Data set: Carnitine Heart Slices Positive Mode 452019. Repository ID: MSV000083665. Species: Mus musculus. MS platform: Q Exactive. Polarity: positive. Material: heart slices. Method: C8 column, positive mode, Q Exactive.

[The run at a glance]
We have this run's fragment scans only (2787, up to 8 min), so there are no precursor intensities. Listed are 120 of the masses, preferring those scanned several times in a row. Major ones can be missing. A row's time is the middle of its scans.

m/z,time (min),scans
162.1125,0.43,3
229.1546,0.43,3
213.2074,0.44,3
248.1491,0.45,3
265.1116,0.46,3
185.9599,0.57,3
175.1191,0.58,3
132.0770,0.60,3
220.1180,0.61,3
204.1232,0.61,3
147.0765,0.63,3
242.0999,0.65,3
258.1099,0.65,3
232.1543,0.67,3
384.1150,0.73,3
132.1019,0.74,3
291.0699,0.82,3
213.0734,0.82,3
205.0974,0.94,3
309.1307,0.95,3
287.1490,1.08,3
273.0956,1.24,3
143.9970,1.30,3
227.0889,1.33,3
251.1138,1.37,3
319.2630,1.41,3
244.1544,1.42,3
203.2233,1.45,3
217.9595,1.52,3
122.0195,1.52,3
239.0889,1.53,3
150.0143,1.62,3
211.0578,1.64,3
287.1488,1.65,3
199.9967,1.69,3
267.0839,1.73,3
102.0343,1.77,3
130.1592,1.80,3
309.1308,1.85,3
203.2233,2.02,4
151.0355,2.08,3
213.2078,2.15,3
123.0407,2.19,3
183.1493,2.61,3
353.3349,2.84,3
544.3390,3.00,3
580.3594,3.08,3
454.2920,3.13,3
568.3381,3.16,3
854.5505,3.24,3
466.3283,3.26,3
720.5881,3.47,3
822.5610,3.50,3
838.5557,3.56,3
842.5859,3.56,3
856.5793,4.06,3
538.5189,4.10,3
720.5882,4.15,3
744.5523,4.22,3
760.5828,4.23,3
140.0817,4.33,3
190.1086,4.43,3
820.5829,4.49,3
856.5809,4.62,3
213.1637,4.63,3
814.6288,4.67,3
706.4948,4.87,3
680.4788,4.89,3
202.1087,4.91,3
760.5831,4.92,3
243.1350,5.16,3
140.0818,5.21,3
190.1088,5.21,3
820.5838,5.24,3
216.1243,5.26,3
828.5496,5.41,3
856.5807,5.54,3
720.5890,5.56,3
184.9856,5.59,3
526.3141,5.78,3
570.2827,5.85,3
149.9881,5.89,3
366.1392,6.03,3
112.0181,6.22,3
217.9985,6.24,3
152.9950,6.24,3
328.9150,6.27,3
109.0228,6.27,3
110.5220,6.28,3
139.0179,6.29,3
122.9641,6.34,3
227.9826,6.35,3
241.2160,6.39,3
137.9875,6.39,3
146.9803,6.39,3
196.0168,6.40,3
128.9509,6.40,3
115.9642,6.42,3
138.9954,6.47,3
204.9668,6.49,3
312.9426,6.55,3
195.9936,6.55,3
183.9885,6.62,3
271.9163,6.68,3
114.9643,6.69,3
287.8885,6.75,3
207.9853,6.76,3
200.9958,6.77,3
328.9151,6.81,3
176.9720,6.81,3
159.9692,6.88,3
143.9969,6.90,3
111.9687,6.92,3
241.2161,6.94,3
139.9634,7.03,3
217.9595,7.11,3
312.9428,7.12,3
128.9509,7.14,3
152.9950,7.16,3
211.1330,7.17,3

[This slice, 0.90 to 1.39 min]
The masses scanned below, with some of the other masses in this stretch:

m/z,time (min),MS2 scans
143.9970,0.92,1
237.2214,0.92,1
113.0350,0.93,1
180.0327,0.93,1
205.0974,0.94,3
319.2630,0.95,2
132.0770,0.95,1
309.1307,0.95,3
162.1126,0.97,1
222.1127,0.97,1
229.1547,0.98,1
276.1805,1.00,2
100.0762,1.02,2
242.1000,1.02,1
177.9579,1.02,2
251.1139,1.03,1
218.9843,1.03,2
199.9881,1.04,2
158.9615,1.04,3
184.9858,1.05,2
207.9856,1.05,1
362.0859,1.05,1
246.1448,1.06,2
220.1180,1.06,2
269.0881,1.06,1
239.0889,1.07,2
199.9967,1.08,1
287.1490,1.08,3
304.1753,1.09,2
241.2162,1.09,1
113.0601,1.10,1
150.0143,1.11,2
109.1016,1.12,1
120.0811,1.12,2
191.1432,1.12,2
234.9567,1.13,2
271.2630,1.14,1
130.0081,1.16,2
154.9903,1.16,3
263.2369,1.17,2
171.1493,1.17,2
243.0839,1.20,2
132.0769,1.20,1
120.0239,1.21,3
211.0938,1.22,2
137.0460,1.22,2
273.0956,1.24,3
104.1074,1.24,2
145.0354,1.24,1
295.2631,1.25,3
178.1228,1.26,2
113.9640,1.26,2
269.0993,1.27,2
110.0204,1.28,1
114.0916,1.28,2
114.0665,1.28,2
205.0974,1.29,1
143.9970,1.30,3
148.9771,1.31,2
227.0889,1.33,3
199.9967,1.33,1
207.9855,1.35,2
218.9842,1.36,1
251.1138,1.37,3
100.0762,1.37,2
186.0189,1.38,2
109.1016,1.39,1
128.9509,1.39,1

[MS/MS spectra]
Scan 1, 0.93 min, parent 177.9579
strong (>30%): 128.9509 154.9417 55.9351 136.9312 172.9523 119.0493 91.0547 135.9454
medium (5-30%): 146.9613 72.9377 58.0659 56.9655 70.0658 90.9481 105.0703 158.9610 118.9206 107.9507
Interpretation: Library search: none. No formula scored well.

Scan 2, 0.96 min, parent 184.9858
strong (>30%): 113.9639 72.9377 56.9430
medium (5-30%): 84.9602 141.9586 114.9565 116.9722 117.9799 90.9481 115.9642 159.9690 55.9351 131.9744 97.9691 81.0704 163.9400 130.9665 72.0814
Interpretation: Reads as inorganic or metal-containing ion. Estimated probability 0.80.

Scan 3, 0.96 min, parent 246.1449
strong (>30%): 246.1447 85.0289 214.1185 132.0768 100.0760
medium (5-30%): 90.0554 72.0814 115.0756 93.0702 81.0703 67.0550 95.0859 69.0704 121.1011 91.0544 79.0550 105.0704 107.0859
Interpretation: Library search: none. Tentative formulas, best first: C10H20N3O4+, score 0.85. Top candidate: [M+H]+ of C10H19N3O4. If C10H20N3O4+: fragment formulas: 214.1185 C9H16N3O3+, 132.0768 C4H10N3O2+, 121.1011 C9H13+, 115.0756 C6H11O2+, 107.0859 C8H11+, 105.0704 C8H9+, 100.0760 C5H10NO+, 95.0859 C7H11+, 93.0702 C7H9+, 91.0544 C7H7+, 90.0554 C3H8NO2+, 85.0289 C4H5O2+, 81.0703 C6H9+, 79.0550 C6H7+, 72.0814 C4H10N+, 69.0704 C5H9+, 67.0550 C5H7+.

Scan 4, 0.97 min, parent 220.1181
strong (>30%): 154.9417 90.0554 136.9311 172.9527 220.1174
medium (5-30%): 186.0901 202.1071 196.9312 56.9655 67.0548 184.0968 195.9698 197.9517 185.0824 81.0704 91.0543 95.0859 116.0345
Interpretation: Likely pantothenic acid, CC(C)(CO)C(O)C(=O)NCCC(=O)O (C9H17NO5, [M+H]+). Much of the strong signal is not assigned to this ion.

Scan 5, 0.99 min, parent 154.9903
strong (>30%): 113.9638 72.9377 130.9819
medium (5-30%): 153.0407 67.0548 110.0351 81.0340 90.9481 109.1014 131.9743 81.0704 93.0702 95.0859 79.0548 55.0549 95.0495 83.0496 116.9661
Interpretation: Reads as iron adduct ion (FeC4H7N2O+). A better scan would help confirm this. Estimated probability 0.92.

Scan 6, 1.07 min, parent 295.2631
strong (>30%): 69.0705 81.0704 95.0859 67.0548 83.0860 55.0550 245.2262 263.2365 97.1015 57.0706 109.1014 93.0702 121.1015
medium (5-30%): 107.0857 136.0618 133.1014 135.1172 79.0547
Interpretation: [M+H-H2O]+ of FA 18:1;O methyl ester, C19H36O3; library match, given at the level the spectrum supports. Class: fatty acid ester.
Peak formulas, by exact mass: m/z 55.0550 C4H7+ | m/z 57.0706 C4H9+ | m/z 67.0548 C5H7+ | m/z 69.0705 C5H9+ | m/z 79.0547 C6H7+ | m/z 81.0704 C6H9+ | m/z 83.0860 C6H11+ | m/z 93.0702 C7H9+ | m/z 95.0859 C7H11+ | m/z 97.1015 C7H13+ loss of C12H22O2 | m/z 107.0857 C8H11+ loss of C11H24O2 | m/z 109.1014 C8H13+ loss of C11H22O2 | m/z 121.1015 C9H13+ loss of C10H22O2 | m/z 133.1014 C10H13+ | m/z 135.1172 C10H15+ loss of C9H20O2 | m/z 245.2262 C18H29+ | m/z 263.2365 C18H31O+ loss of CH4O

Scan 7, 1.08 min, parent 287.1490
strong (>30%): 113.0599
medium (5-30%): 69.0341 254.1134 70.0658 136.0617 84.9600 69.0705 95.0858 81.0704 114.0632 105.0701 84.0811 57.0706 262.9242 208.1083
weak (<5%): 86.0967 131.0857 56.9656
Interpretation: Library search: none. No formula scored well. Small ions: 105.0701 C8H9+, 95.0858 C7H11+, 84.0811 C5H10N+, 81.0704 C6H9+, 70.0658 C4H8N+, 69.0705 C5H9+, 69.0341 C4H5O+, 57.0706 C4H9+.

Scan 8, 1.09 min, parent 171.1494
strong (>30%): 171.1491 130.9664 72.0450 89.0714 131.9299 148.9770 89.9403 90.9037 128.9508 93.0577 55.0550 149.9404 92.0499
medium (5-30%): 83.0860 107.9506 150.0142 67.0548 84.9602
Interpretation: Ion formula probably C9H19N2O+. A better scan would help confirm this.

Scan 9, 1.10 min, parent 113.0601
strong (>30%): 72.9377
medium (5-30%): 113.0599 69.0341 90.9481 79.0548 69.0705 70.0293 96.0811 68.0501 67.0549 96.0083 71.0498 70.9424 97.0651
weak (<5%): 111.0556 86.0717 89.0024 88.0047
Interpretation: Ion formula probably C6H9O2+. May be an in-source fragment.

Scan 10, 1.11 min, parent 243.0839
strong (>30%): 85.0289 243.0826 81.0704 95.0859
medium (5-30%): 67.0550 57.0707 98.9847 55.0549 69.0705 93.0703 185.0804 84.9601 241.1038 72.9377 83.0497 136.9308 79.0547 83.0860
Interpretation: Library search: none. No formula scored well. Small ions: 93.0703 C7H9+, 85.0289 C4H5O2+, 83.0860 C6H11+, 83.0497 C5H7O+, 81.0704 C6H9+, 79.0547 C6H7+, 69.0705 C5H9+, 67.0550 C5H7+, 57.0707 C4H9+, 55.0549 C4H7+.

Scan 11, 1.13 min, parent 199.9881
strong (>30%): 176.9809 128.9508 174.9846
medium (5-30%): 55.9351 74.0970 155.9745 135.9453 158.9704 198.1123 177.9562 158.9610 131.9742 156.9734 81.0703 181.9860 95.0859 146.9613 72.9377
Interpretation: Reads as inorganic or metal-containing ion. Estimated probability 0.80.

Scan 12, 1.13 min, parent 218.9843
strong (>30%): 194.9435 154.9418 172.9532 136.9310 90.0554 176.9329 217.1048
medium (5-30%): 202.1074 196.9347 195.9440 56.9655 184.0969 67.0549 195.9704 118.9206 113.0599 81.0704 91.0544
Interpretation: Reads as inorganic or metal-containing ion. Estimated probability 0.80.

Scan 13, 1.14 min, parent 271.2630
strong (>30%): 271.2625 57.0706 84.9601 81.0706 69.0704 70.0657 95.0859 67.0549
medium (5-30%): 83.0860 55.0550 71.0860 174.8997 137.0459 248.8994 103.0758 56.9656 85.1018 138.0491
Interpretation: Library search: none. No formula scored well. Small ions: 103.0758 C5H11O2+, 85.1018 C6H13+, 83.0860 C6H11+, 71.0860 C5H11+, 70.0657 C4H8N+, 69.0704 C5H9+, 67.0549 C5H7+, 57.0706 C4H9+, 55.0550 C4H7+. Often a marker: 70.0657 (proline immonium); isomers are possible.

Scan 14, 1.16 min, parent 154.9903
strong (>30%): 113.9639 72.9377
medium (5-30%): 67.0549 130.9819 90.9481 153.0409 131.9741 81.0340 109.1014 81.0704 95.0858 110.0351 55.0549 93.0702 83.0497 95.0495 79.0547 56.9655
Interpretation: Reads as iron adduct ion (FeC4H7N2O+). Estimated probability 0.94.

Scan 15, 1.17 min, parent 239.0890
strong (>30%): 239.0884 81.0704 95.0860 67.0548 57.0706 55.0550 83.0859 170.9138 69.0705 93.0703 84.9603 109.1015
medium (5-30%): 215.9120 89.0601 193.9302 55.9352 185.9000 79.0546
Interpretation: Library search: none. No formula scored well. Small ions: 109.1015 C8H13+, 95.0860 C7H11+, 93.0703 C7H9+, 89.0601 C4H9O2+, 83.0859 C6H11+, 81.0704 C6H9+, 79.0546 C6H7+, 69.0705 C5H9+, 67.0548 C5H7+, 57.0706 C4H9+, 55.0550 C4H7+. Often a marker: 89.0601 (polyethylene glycol unit); isomers are possible.

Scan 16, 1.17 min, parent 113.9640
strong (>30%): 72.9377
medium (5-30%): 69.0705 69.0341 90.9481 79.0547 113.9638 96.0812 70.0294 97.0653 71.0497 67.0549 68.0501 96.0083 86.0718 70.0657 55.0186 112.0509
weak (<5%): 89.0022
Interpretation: Reads as iron adduct ion (FeC2H4NO+). A better scan would help confirm this. Estimated probability 0.95.

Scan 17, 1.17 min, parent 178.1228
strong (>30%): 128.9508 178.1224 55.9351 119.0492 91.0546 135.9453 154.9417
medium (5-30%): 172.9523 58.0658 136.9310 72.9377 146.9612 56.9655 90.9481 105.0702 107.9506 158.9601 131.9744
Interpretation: Ion formula probably C11H16NO+. A better scan would help confirm this. Much of the strong signal is not assigned to this ion.

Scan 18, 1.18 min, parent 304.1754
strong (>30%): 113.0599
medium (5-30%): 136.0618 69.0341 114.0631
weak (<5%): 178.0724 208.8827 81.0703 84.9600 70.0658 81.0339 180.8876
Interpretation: Tentatively C=C(C)C(=O)OCCOCCOCCOC(=O)C(=C)C (C14H22O6, [M+NH4]+). Estimated probability 0.69.
Peak formulas, by exact mass: m/z 69.0341 C4H5O+ | m/z 113.0599 C6H9O2+ loss of C8H17NO4 | m/z 178.0724 C6H12NO5+ loss of C8H14O
Chance of each structure for C14H22O6 [M+NH4]+: 0.69 C=C(C)C(=O)OCCOCCOCCOC(=O)C(=C)C | 0.31 not listed

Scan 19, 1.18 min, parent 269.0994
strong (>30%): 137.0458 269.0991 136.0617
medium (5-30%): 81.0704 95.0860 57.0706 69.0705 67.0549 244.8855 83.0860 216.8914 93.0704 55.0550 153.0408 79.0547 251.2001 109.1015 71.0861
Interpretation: Ion formula probably C17H17OS+. This spectrum alone may not be enough to confirm it.

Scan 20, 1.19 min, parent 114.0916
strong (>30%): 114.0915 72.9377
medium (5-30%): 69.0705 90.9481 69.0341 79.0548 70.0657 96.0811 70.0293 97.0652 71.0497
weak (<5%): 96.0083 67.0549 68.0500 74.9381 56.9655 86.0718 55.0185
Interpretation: Likely formula C6H11NO ([M+H]+, ion C6H12NO+).

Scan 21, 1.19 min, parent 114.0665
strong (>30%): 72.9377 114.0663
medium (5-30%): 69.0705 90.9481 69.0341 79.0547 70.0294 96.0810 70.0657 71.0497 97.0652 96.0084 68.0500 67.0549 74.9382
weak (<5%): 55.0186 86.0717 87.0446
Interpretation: Ion formula probably C4H8N3O+.

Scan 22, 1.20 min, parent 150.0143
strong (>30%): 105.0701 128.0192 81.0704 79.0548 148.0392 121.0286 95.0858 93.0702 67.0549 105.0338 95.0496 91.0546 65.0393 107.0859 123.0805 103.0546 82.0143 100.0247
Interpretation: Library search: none. No formula scored well.

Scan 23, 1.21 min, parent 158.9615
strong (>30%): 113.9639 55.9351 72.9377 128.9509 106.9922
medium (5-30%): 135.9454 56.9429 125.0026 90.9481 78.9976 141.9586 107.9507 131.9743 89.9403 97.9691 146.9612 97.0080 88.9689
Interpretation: Reads as salt cluster ion. Estimated probability 0.80.

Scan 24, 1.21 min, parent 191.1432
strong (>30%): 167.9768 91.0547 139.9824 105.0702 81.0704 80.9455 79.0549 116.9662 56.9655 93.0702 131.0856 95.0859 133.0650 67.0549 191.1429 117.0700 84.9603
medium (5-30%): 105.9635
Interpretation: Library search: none. No formula scored well. Small ions: 131.0856 C10H11+, 117.0700 C9H9+, 105.0702 C8H9+, 95.0859 C7H11+, 93.0702 C7H9+, 91.0547 C7H7+, 81.0704 C6H9+, 79.0549 C6H7+, 67.0549 C5H7+. Often a marker: 91.0547 (benzyl or tropylium); isomers are possible.

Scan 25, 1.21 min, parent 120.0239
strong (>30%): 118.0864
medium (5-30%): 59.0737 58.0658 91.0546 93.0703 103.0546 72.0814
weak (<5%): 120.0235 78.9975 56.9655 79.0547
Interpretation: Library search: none. No formula scored well.

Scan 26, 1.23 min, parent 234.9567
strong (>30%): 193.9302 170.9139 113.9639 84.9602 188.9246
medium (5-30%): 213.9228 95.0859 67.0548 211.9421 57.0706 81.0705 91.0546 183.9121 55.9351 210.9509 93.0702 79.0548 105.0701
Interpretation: Reads as inorganic or metal-containing ion. A better scan would help confirm this. Estimated probability 0.78.

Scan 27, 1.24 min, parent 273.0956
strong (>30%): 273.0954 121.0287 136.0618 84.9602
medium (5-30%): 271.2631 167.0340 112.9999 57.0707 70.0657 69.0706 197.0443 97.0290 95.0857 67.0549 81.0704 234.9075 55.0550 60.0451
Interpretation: Likely formula C11H14N4O3 ([M+Na]+, ion C11H14N4NaO3+). This ion alone may not settle the call. Estimated probability 0.76.
Peak formulas, by exact mass: m/z 55.0550 C4H7+ | m/z 57.0707 C4H9+ | m/z 60.0451 C2H6NO+ | m/z 67.0549 C5H7+ | m/z 69.0706 C5H9+ | m/z 70.0657 C4H8N+ | m/z 81.0704 C6H9+ loss of C5H5N4NaO3 | m/z 95.0857 C7H11+ loss of C4H3N4NaO3 | m/z 97.0290 C5H5O2+ loss of C6H9N4NaO | m/z 121.0287 C7H5O2+ loss of C4H9N4NaO | m/z 167.0340 C7H4N4Na+ loss of C4H10O3 | m/z 197.0443 C8H6N4NaO+ loss of C3H8O2 | m/z 273.0954 C11H14N4NaO3+ precursor

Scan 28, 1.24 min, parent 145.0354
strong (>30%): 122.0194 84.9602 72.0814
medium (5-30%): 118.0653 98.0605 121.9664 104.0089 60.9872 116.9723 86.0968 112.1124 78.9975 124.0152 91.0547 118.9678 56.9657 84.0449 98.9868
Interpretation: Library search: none. No formula scored well.

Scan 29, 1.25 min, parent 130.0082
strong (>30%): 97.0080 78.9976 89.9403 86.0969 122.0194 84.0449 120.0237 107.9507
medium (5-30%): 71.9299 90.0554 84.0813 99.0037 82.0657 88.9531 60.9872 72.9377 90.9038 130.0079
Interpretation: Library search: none. No formula scored well.

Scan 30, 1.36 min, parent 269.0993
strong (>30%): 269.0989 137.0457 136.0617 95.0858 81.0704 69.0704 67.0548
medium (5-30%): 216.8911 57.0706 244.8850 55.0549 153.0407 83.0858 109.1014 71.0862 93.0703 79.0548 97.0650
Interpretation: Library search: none. No formula scored well. Small ions: 109.1014 C8H13+, 95.0858 C7H11+, 93.0703 C7H9+, 83.0858 C6H11+, 81.0704 C6H9+, 79.0548 C6H7+, 71.0862 C5H11+, 69.0704 C5H9+, 67.0548 C5H7+, 57.0706 C4H9+, 55.0549 C4H7+.

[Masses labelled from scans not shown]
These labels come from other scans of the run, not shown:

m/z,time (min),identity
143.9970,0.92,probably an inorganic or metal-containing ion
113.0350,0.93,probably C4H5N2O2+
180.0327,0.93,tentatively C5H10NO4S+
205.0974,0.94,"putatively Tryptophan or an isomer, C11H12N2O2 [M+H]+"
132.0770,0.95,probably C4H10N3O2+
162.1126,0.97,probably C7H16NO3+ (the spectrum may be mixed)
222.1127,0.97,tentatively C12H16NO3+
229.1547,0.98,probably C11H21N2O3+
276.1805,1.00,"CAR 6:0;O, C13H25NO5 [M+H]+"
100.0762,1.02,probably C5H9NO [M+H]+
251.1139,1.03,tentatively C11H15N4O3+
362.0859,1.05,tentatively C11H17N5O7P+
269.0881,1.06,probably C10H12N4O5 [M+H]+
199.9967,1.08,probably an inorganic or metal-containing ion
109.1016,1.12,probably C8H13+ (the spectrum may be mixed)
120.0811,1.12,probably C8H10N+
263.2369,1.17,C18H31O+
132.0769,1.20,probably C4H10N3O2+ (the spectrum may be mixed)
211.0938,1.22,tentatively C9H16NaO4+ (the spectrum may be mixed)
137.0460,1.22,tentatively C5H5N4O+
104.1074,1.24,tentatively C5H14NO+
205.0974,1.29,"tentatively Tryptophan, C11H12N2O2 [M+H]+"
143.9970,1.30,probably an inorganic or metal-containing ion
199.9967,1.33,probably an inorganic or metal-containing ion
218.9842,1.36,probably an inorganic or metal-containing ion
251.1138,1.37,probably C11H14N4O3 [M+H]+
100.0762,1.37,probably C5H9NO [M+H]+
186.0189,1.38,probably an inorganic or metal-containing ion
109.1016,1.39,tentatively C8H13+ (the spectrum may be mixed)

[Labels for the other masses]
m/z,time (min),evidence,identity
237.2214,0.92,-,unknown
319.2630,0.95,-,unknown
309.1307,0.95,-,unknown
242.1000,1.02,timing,probably [M+Na]+ of the molecule that gives 220.1180 (likely pantothenic acid)
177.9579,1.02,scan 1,unknown
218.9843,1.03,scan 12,probably an inorganic or metal-containing ion
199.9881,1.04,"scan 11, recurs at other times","probably an inorganic or metal-containing ion (perhaps background, or a peak's tail)"
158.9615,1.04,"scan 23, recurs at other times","probably a salt cluster ion (perhaps background, or a peak's tail)"
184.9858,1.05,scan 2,probably an inorganic or metal-containing ion
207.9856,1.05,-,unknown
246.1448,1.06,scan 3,unknown
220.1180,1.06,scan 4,"likely pantothenic acid, C9H17NO5 [M+H]+ (the spectrum may be mixed)"
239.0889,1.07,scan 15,unknown
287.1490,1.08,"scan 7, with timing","probably [M+H]+ of the molecule that gives 304.1753 (tentatively C=C(C)C(=O)OCCOCCOCCOC(=O)C(=C)C), usually a lab contaminant"
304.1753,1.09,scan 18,"tentatively C=C(C)C(=O)OCCOCCOCCOC(=O)C(=C)C, C14H22O6 [M+NH4]+, usually a lab contaminant"
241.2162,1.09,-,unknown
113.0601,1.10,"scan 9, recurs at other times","tentatively C6H9O2+ (perhaps background, or a peak's tail)"
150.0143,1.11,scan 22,unknown
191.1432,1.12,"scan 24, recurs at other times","unknown (perhaps background, or a peak's tail)"
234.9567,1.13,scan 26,probably an inorganic or metal-containing ion
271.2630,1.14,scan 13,unknown
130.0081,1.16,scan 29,unknown
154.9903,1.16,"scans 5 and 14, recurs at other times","probably an iron adduct ion (perhaps background, or a peak's tail)"
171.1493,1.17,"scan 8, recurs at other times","tentatively C9H19N2O+ (perhaps background, or a peak's tail)"
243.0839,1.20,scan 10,unknown
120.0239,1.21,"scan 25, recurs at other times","unknown (perhaps background, or a peak's tail)"
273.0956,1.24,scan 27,probably C11H14N4O3 [M+Na]+
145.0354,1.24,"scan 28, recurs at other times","unknown (perhaps background, or a peak's tail)"
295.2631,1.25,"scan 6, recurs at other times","putatively FA 18:1;O methyl ester, C19H36O3 [M+H-H2O]+ (perhaps background, or a peak's tail)"
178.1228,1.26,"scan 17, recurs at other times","tentatively C11H16NO+ (the spectrum may be mixed) (perhaps background, or a peak's tail)"
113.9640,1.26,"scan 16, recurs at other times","probably an iron adduct ion (perhaps background, or a peak's tail)"
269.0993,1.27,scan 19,tentatively C17H17OS+
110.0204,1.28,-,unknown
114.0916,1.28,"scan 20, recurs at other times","probably C6H11NO [M+H]+ (perhaps background, or a peak's tail)"
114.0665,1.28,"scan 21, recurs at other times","tentatively C4H8N3O+ (perhaps background, or a peak's tail)"
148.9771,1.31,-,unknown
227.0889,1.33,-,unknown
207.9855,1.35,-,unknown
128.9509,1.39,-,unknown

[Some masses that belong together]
- At 1.06 min, 2 masses probably come from one molecule, likely pantothenic acid (C9H17NO5): 220.1180 [M+H]+ and 242.1000 [M+Na]+.
- At 1.09 min, 2 masses probably come from one molecule, tentatively C=C(C)C(=O)OCCOCCOCCOC(=O)C(=C)C (C14H22O6), usually a lab contaminant: 304.1753 [M+NH4]+ and 287.1490 [M+H]+.